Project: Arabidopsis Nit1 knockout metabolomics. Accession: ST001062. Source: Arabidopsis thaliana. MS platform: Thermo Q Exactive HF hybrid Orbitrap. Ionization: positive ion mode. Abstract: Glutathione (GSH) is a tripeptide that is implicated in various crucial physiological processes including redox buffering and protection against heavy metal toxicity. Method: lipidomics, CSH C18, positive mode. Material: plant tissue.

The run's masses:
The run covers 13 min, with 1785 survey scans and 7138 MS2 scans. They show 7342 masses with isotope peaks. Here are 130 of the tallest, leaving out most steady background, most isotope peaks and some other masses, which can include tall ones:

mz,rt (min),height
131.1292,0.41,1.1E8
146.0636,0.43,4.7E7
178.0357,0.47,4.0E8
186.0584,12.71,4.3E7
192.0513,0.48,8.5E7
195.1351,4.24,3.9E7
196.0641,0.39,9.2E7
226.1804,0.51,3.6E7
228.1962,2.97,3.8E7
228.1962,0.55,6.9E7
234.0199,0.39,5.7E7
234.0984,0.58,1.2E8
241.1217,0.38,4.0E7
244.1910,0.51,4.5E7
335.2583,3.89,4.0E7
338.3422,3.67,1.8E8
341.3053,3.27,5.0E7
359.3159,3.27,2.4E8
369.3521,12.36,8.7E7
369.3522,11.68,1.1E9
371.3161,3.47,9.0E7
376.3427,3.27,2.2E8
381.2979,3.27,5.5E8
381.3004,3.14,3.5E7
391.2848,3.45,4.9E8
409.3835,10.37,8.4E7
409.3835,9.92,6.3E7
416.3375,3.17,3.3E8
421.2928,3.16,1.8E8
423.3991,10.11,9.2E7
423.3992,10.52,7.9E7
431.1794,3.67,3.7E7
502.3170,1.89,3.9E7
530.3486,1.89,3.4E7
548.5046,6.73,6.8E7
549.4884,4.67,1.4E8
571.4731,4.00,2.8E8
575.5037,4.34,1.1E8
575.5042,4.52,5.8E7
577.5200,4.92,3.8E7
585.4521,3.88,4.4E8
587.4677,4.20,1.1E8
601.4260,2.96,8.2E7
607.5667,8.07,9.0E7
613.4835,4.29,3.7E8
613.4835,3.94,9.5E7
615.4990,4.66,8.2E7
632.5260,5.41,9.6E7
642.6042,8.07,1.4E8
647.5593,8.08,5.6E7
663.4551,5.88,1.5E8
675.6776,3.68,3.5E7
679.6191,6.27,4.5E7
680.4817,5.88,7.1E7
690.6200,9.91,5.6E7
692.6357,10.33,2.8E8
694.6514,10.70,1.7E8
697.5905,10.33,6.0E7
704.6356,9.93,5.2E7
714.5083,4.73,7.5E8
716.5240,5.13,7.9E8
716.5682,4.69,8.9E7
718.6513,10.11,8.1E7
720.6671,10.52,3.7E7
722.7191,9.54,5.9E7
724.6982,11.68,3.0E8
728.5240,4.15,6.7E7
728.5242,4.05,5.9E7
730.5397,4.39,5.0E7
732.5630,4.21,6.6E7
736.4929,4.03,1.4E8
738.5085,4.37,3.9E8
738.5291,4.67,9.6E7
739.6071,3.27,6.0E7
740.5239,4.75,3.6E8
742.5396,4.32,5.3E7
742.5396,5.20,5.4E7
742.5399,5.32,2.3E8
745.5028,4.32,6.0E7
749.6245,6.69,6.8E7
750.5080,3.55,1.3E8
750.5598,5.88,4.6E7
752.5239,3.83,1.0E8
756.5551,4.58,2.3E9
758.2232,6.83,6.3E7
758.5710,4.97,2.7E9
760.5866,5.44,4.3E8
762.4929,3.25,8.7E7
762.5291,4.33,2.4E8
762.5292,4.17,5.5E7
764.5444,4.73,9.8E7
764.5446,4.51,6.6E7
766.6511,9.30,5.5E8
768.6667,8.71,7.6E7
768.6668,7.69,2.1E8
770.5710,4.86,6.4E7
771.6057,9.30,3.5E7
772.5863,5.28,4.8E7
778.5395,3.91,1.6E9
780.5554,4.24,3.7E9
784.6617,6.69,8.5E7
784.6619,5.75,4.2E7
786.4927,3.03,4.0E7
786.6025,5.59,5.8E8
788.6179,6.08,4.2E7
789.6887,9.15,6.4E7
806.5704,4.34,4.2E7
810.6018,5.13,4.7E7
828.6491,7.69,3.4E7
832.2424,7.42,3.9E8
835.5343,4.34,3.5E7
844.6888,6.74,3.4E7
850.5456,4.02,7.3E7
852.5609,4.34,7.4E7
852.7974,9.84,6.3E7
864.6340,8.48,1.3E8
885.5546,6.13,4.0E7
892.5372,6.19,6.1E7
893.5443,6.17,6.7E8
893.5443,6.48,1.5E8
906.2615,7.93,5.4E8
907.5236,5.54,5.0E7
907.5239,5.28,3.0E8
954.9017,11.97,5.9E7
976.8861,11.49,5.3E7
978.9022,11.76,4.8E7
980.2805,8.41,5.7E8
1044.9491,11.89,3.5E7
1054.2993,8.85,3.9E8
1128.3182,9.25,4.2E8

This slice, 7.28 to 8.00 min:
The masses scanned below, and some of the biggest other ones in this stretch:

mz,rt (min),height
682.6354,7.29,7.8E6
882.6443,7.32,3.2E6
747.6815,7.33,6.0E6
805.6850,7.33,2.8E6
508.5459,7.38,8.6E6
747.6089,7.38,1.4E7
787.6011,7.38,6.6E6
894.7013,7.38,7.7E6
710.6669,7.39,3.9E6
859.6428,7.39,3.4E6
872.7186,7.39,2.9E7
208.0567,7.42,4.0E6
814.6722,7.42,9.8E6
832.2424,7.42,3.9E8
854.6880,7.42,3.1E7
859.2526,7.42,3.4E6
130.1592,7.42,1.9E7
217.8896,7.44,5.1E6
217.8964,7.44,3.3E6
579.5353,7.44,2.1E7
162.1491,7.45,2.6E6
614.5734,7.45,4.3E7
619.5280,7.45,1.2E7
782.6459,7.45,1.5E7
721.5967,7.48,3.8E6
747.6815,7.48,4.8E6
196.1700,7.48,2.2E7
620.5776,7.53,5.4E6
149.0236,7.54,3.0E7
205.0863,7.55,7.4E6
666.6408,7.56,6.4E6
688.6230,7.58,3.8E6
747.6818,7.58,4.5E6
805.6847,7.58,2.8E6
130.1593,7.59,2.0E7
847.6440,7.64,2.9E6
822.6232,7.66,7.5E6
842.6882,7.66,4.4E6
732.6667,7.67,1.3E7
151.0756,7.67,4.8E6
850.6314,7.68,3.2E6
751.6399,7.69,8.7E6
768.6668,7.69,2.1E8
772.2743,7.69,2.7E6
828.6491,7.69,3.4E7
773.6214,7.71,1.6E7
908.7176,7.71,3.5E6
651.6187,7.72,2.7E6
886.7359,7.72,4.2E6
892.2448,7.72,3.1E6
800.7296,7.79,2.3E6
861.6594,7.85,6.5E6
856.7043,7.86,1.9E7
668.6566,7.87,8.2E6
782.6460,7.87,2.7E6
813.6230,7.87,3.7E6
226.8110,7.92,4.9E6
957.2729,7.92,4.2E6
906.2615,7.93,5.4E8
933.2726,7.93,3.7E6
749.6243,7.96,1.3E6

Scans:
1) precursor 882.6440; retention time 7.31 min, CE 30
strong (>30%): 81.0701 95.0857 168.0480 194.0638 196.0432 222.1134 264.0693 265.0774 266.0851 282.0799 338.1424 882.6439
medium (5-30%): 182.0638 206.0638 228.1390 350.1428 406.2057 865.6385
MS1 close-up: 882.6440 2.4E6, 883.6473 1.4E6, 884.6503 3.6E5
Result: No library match. No formula scored well. Small ions: 95.0857 C7H11+, 81.0701 C6H9+.

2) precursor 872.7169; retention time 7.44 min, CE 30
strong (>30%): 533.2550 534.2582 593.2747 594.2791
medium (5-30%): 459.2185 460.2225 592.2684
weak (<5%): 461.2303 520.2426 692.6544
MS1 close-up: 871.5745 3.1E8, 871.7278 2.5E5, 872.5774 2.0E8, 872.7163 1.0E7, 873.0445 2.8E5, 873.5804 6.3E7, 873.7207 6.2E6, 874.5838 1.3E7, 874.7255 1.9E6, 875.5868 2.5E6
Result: Best ion formula, uncertain: C50H98NO10+. This ion alone may not settle the call. Some main peaks are unassigned, so the spectrum may be mixed. The spectrum may be mixed.

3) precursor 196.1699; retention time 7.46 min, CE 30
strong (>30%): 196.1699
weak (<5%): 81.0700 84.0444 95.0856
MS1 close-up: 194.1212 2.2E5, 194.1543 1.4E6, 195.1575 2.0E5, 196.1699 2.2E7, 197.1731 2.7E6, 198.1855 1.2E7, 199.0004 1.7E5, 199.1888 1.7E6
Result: Composition C12H22NO+; not identified further. Estimated probability 1.00.
Assigned peaks:
- 196.1699 precursor
- 95.0856 C7H11+
- 84.0444 C4H6NO+
- 81.0700 C6H9+

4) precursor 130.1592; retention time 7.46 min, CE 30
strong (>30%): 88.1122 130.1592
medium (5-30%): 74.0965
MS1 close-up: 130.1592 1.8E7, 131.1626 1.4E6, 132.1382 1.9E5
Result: Composition C8H20N+; not identified further. Estimated probability 1.00.
Assigned peaks:
- 130.1592 precursor
- 88.1122 C5H14N+
- 74.0965 C4H12N+

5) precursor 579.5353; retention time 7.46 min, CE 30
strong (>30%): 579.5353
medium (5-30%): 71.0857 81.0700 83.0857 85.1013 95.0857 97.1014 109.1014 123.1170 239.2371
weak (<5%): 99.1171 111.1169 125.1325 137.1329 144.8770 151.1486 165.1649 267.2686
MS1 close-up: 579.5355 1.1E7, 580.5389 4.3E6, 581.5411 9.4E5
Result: Composition C37H71O4+; not identified further. Estimated probability 1.00. Likely class: Glycerolipids.
Assigned peaks:
- 579.5353 precursor
- 267.2686 C18H35O+
- 239.2371 C16H31O+
- 151.1486 C11H19+
- 137.1329 C10H17+
- 125.1325 C9H17+
- 123.1170 C9H15+
- 111.1169 C8H15+
- 109.1014 C8H13+
- 99.1171 C7H15+
- 97.1014 C7H13+
- 95.0857 C7H11+
- 85.1013 C6H13+
- 83.0857 C6H11+
- 81.0700 C6H9+
- 71.0857 C5H11+

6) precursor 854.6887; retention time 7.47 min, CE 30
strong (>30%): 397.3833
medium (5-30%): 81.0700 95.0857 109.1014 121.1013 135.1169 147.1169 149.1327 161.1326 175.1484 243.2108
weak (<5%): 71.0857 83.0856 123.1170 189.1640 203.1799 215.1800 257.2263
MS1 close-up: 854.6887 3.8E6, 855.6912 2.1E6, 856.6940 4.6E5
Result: Tentative: *OCC1OC(OC2CCC3(C)C(=CCC4C3CCC3(C)C(C(C)CCC(CC)C(C)C)CCC43)C2)C(O)C(O)C1O with * = one 18:3 acyl chain (C53H88O7, [M+NH4]+). The chain is known only by its carbons and double bonds.
Assigned peaks:
- 397.3833 C29H49+
- 257.2263 C19H29+
- 243.2108 C18H27+
- 215.1800 C16H23+
- 203.1799 C15H23+
- 189.1640 C14H21+
- 175.1484 C13H19+
- 161.1326 C12H17+
- 149.1327 C11H17+
- 147.1169 C11H15+
- 135.1169 C10H15+
- 109.1014 C8H13+

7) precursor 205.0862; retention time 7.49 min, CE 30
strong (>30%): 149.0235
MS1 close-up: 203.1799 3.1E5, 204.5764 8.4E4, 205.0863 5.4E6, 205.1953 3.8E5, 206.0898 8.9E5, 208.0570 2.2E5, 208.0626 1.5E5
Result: Composition C12H13O3+; not identified further. Possibly formed in the source. Estimated probability 1.00.
Assigned peaks:
- 149.0235 C8H5O3+

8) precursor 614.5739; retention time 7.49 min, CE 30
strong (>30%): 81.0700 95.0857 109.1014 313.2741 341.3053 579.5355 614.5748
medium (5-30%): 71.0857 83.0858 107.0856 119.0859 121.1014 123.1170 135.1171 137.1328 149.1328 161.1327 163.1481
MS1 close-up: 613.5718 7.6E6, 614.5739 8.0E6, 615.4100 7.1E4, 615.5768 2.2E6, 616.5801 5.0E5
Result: Lipid: DG 16:0_18:0 (C37H72O5, [M+NH4]+). The spectrum gives chain length, not branching or attachment site.
Assigned peaks:
- 614.5748 precursor
- 579.5355 C37H71O4+
- 341.3053 C21H41O3+
- 313.2741 C19H37O3+
- 163.1481 C12H19+
- 161.1327 C12H17+
- 149.1328 C11H17+
- 137.1328 C10H17+
- 135.1171 C10H15+
- 123.1170 C9H15+
- 119.0859 C9H11+
- 109.1014 C8H13+
- 107.0856 C8H11+
- 95.0857 C7H11+
- 83.0858 C6H11+
- 81.0700 C6H9+
- 71.0857 C5H11+

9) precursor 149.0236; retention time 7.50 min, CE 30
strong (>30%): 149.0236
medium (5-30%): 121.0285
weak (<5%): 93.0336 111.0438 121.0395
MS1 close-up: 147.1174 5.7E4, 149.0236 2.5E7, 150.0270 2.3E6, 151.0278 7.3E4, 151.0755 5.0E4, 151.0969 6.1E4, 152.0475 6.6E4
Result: Composition C8H5O3+; not identified further. Estimated probability 1.00.
Assigned peaks:
- 149.0236 precursor
- 121.0285 C7H5O2+
- 93.0336 C6H5O+

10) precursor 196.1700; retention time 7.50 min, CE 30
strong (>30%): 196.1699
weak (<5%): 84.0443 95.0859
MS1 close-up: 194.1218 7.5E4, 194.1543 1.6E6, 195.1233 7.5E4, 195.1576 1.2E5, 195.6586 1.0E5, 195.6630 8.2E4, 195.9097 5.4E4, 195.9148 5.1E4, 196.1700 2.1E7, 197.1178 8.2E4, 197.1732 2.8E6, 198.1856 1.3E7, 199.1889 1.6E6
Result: Composition C12H22NO+; not identified further. Estimated probability 0.99.
Assigned peaks:
- 196.1699 precursor
- 95.0859 C7H11+
- 84.0443 C4H6NO+

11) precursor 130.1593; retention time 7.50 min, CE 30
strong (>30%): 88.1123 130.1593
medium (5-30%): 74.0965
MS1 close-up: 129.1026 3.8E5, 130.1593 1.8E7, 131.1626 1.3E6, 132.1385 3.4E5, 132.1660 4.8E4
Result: Composition C8H20N+; not identified further. Estimated probability 1.00. Likely class: Organonitrogen compounds.
Assigned peaks:
- 130.1593 precursor
- 88.1123 C5H14N+
- 74.0965 C4H12N+

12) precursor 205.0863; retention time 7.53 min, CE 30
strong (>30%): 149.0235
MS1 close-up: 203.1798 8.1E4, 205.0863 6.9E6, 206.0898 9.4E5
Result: Composition C12H13O3+; not identified further. Possibly formed in the source. Estimated probability 0.97.
Assigned peaks:
- 149.0235 C8H5O3+

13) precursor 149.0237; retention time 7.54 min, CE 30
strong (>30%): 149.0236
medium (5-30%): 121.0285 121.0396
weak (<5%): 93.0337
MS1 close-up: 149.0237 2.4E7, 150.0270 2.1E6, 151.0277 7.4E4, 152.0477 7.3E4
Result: Composition C8H5O3+; not identified further. Estimated probability 1.00.
Assigned peaks:
- 149.0236 precursor
- 121.0285 C7H5O2+
- 93.0337 C6H5O+

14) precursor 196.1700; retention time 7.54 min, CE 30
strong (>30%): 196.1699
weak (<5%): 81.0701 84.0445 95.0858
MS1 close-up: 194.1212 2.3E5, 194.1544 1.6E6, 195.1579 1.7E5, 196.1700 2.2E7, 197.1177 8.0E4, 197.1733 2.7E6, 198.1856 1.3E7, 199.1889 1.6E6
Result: Composition C12H22NO+; not identified further. Estimated probability 1.00.
Assigned peaks:
- 196.1699 precursor
- 95.0858 C7H11+
- 84.0445 C4H6NO+
- 81.0701 C6H9+

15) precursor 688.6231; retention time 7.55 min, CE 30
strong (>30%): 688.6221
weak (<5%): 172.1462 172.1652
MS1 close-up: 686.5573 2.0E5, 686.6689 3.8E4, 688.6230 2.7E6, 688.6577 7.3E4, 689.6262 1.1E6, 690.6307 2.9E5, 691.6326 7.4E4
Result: Lipid Cer 42:1;O3 (C42H83NO4, [M+Na]+); chains and positions are not fixed. This ion alone may not settle the call. Estimated probability 0.90.

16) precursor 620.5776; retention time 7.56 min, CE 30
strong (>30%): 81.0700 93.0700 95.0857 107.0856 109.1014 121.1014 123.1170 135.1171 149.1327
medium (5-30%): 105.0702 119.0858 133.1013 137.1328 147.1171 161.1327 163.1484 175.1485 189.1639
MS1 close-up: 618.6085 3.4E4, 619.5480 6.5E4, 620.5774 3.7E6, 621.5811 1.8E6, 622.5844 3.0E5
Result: Best ion formula, uncertain: C43H74NO+. Estimated probability 0.76.
Assigned peaks:
- 189.1639 C14H21+
- 175.1485 C13H19+
- 163.1484 C12H19+
- 161.1327 C12H17+
- 149.1327 C11H17+
- 147.1171 C11H15+
- 137.1328 C10H17+
- 135.1171 C10H15+
- 133.1013 C10H13+
- 123.1170 C9H15+
- 119.0858 C9H11+
- 109.1014 C8H13+
- 107.0856 C8H11+
- 105.0702 C8H9+
- 95.0857 C7H11+
- 93.0700 C7H9+
- 81.0700 C6H9+

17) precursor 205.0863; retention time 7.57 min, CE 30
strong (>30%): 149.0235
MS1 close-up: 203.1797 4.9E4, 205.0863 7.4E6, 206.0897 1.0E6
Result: Composition C12H13O3+; not identified further. Possibly formed in the source. Estimated probability 1.00.
Assigned peaks:
- 149.0235 C8H5O3+

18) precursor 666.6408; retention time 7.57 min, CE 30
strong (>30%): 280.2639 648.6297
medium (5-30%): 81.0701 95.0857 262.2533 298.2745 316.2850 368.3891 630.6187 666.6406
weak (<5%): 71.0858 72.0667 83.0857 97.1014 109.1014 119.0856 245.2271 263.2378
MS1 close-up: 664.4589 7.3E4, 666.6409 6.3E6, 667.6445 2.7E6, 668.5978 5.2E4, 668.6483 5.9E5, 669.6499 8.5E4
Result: Comes out with scan 15, and the two masses fit one molecule, C42H83NO4, as [M+Na]+ there and [M+H]+ here. A weak lead: Cer 42:1;O3, C42H83NO4, [M+H]+. Estimated probability 0.51.
Assigned peaks:
- 666.6406 precursor
- 648.6297 C42H82NO3+
- 630.6187 C42H80NO2+
- 368.3891 C24H50NO+
- 316.2850 C18H38NO3+
- 298.2745 C18H36NO2+
- 280.2639 C18H34NO+
- 263.2378 C18H31O+
- 262.2533 C18H32N+
- 95.0857 C7H11+
- 81.0701 C6H9+
- 71.0858 C5H11+

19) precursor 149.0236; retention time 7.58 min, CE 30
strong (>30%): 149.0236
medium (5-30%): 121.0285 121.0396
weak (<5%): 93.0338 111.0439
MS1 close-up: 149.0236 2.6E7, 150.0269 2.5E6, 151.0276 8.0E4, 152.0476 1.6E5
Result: Composition C8H5O3+; not identified further. Estimated probability 1.00.
Assigned peaks:
- 149.0236 precursor
- 121.0285 C7H5O2+
- 93.0338 C6H5O+

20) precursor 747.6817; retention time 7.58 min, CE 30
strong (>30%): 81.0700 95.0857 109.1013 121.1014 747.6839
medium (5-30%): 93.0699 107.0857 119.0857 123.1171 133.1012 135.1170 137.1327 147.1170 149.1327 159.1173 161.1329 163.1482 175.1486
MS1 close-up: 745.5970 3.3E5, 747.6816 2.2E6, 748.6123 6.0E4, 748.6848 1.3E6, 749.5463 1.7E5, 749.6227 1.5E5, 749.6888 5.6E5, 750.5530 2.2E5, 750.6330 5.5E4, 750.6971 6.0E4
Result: Best formula C55H86 as [M+H]+; not identified further.
Assigned peaks:
- 747.6839 precursor
- 175.1486 C13H19+
- 163.1482 C12H19+
- 161.1329 C12H17+
- 159.1173 C12H15+
- 149.1327 C11H17+
- 147.1170 C11H15+
- 137.1327 C10H17+
- 135.1170 C10H15+
- 133.1012 C10H13+
- 123.1171 C9H15+
- 119.0857 C9H11+
- 109.1013 C8H13+
- 107.0857 C8H11+
- 95.0857 C7H11+
- 93.0699 C7H9+
- 81.0700 C6H9+

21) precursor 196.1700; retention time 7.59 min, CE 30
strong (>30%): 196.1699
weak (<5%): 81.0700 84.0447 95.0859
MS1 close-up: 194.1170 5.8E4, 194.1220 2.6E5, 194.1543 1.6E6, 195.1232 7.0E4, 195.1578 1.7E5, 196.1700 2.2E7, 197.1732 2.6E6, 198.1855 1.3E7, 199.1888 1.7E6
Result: Composition C12H22NO+; not identified further. Estimated probability 1.00.
Assigned peaks:
- 196.1699 precursor
- 95.0859 C7H11+
- 84.0447 C4H6NO+
- 81.0700 C6H9+

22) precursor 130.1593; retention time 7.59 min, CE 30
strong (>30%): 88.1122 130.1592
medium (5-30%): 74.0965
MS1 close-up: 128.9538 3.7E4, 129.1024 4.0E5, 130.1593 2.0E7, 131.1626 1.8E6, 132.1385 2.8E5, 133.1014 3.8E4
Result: Composition C8H20N+; not identified further. Estimated probability 1.00. Likely class: Organonitrogen compounds.
Assigned peaks:
- 130.1592 precursor
- 88.1122 C5H14N+
- 74.0965 C4H12N+

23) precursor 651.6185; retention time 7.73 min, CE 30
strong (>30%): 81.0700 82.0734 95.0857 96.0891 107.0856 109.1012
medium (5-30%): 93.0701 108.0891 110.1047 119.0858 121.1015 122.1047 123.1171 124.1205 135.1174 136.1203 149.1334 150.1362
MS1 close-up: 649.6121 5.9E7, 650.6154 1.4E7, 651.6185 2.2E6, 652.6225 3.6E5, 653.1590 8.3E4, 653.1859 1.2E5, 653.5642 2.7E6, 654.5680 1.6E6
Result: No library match. No formula scored well. Small ions: 135.1174 C10H15+, 123.1171 C9H15+, 119.0858 C9H11+, 109.1012 C8H13+, 107.0856 C8H11+, 95.0857 C7H11+, 93.0701 C7H9+, 81.0700 C6H9+.

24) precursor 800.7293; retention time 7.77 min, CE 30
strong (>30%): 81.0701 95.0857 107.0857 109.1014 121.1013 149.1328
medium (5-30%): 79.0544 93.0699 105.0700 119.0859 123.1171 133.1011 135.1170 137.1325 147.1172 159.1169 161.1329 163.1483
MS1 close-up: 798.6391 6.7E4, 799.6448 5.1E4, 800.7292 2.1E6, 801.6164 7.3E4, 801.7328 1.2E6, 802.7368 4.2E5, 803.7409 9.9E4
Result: Best ion formula, uncertain: C55H94NO2+. Estimated probability 0.50.
Assigned peaks:
- 163.1483 C12H19+
- 161.1329 C12H17+
- 159.1169 C12H15+
- 149.1328 C11H17+
- 147.1172 C11H15+
- 137.1325 C10H17+
- 135.1170 C10H15+
- 133.1011 C10H13+
- 123.1171 C9H15+
- 119.0859 C9H11+
- 109.1014 C8H13+
- 107.0857 C8H11+
- 105.0700 C8H9+
- 95.0857 C7H11+
- 93.0699 C7H9+
- 81.0701 C6H9+
- 79.0544 C6H7+

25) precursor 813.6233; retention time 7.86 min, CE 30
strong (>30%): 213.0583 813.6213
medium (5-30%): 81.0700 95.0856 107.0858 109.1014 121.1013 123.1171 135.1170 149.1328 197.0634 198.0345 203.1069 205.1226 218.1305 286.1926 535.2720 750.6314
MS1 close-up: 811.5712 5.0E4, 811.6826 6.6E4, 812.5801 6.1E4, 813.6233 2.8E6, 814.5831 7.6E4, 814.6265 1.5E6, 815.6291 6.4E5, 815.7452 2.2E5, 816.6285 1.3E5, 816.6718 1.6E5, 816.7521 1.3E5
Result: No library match. No formula scored well. Small ions: 149.1328 C11H17+, 135.1170 C10H15+, 123.1171 C9H15+, 109.1014 C8H13+, 107.0858 C8H11+, 95.0856 C7H11+, 81.0700 C6H9+.

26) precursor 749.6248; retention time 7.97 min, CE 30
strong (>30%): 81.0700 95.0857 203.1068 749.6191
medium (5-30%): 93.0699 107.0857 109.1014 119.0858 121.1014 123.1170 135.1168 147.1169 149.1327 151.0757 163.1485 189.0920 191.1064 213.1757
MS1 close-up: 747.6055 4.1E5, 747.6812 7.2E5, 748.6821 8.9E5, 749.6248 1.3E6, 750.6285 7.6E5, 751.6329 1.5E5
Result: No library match. Tentative formulas, best first: C53H81O2+ 0.79; C41H85N2O9+ 0.13. The first would be C53H80O2 as [M+H]+. Under C53H81O2+: assigned ions: 203.1068 C13H15O2+, 191.1064 C12H15O2+, 189.0920 C12H13O2+, 163.1485 C12H19+, 151.0757 C9H11O2+, 149.1327 C11H17+, 147.1169 C11H15+, 135.1168 C10H15+, 123.1170 C9H15+, 119.0858 C9H11+, 109.1014 C8H13+, 107.0857 C8H11+, 95.0857 C7H11+, 93.0699 C7H9+, 81.0700 C6H9+.

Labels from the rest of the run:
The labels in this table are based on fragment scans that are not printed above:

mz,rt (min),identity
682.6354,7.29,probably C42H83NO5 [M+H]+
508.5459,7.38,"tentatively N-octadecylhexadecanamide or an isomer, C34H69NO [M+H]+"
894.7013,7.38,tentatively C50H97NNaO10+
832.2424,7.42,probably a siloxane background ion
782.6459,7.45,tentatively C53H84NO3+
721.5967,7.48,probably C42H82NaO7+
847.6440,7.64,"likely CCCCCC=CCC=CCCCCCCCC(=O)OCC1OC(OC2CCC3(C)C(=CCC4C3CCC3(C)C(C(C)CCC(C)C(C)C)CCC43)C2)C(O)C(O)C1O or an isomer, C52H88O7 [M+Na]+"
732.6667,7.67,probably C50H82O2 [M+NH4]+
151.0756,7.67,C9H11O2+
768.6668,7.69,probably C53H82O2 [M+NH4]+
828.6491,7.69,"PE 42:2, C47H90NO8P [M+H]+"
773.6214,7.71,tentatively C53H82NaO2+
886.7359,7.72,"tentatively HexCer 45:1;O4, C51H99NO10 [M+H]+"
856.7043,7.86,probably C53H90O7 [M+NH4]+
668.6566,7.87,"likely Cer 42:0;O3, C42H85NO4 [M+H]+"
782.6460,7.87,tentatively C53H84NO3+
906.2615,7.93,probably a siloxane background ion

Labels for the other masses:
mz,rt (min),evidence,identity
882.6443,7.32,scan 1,unknown
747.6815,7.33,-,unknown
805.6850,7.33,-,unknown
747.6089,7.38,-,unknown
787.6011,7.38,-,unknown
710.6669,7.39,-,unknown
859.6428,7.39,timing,probably [M+Na]+ of the molecule that gives 854.6880 (C53H88O7)
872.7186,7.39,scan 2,tentatively C50H98NO10+ (the spectrum may be mixed)
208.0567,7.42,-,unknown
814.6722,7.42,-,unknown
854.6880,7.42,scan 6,probably C53H88O7 [M+NH4]+
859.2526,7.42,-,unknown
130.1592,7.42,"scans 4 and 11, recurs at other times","C8H20N+ (perhaps background, or a peak's tail)"
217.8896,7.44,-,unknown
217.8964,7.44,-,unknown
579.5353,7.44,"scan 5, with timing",probably [M+H-H2O]+ of the molecule that gives 614.5734 (DG 16:0_18:0)
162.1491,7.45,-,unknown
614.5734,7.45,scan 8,"DG 16:0_18:0, C37H72O5 [M+NH4]+"
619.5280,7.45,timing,probably [M+Na]+ of the molecule that gives 614.5734 (DG 16:0_18:0)
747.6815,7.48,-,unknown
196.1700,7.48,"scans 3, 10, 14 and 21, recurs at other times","C12H22NO+ (perhaps background, or a peak's tail)"
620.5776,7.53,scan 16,tentatively C43H74NO+
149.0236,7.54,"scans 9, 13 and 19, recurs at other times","C8H5O3+ (perhaps background, or a peak's tail)"
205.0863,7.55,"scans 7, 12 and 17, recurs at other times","C12H13O3+ (perhaps background, or a peak's tail)"
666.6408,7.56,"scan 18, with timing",probably [M+H]+ of the molecule that gives 688.6230 (likely Cer 42:1;O3)
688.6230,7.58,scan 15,"likely Cer 42:1;O3, C42H83NO4 [M+Na]+"
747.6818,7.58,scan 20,probably C55H86 [M+H]+
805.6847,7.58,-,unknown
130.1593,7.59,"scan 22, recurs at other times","C8H20N+ (perhaps background, or a peak's tail)"
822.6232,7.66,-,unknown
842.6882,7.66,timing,probably [M+NH4]+ of the molecule that gives 847.6440 (C52H88O7)
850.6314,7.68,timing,probably [M+Na]+ of the molecule that gives 828.6491 (PE 42:2)
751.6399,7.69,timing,probably [M+H]+ of the molecule that gives 768.6668 (C53H82O2)
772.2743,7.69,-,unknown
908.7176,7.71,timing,probably [M+Na]+ of the molecule that gives 886.7359 (tentatively HexCer 45:1;O4)
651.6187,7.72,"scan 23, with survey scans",probably an isotope peak of 648.6090
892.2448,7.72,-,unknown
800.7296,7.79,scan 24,tentatively C55H94NO2+
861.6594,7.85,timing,probably [M+Na]+ of the molecule that gives 856.7043 (C53H90O7)
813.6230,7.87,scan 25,unknown
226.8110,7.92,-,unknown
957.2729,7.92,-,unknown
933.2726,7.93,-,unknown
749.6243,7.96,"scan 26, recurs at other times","unknown (perhaps background, or a peak's tail)"

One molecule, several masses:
- At 7.42 min, 2 masses probably come from one molecule, C53H88O7: 854.6880 [M+NH4]+ and 859.6428 [M+Na]+.
- At 7.45 min, 3 masses probably come from one molecule, DG 16:0_18:0 (C37H72O5): 614.5734 [M+NH4]+, 619.5280 [M+Na]+ and 579.5353 [M+H-H2O]+.
- At 7.58 min, 2 masses probably come from one molecule, likely Cer 42:1;O3 (C42H83NO4): 688.6230 [M+Na]+ and 666.6408 [M+H]+.
- At 7.64 min, 2 masses probably come from one molecule, likely CCCCCC=CCC=CCCCCCCCC(=O)OCC1OC(OC2CCC3(C)C(=CCC4C3CCC3(C)C(C(C)CCC(C)C(C)C)CCC43)C2)C(O)C(O)C1O or an isomer (C52H88O7): 847.6440 [M+Na]+ and 842.6882 [M+NH4]+.
- At 7.69 min, 2 masses probably come from one molecule, PE 42:2 (C47H90NO8P): 828.6491 [M+H]+ and 850.6314 [M+Na]+.
- At 7.69 min, 2 masses probably come from one molecule, C53H82O2: 768.6668 [M+NH4]+ and 751.6399 [M+H]+.
- At 7.72 min, 2 masses probably come from one molecule, tentatively HexCer 45:1;O4 (C51H99NO10): 886.7359 [M+H]+ and 908.7176 [M+Na]+.
- At 7.86 min, 2 masses probably come from one molecule, C53H90O7: 856.7043 [M+NH4]+ and 861.6594 [M+Na]+.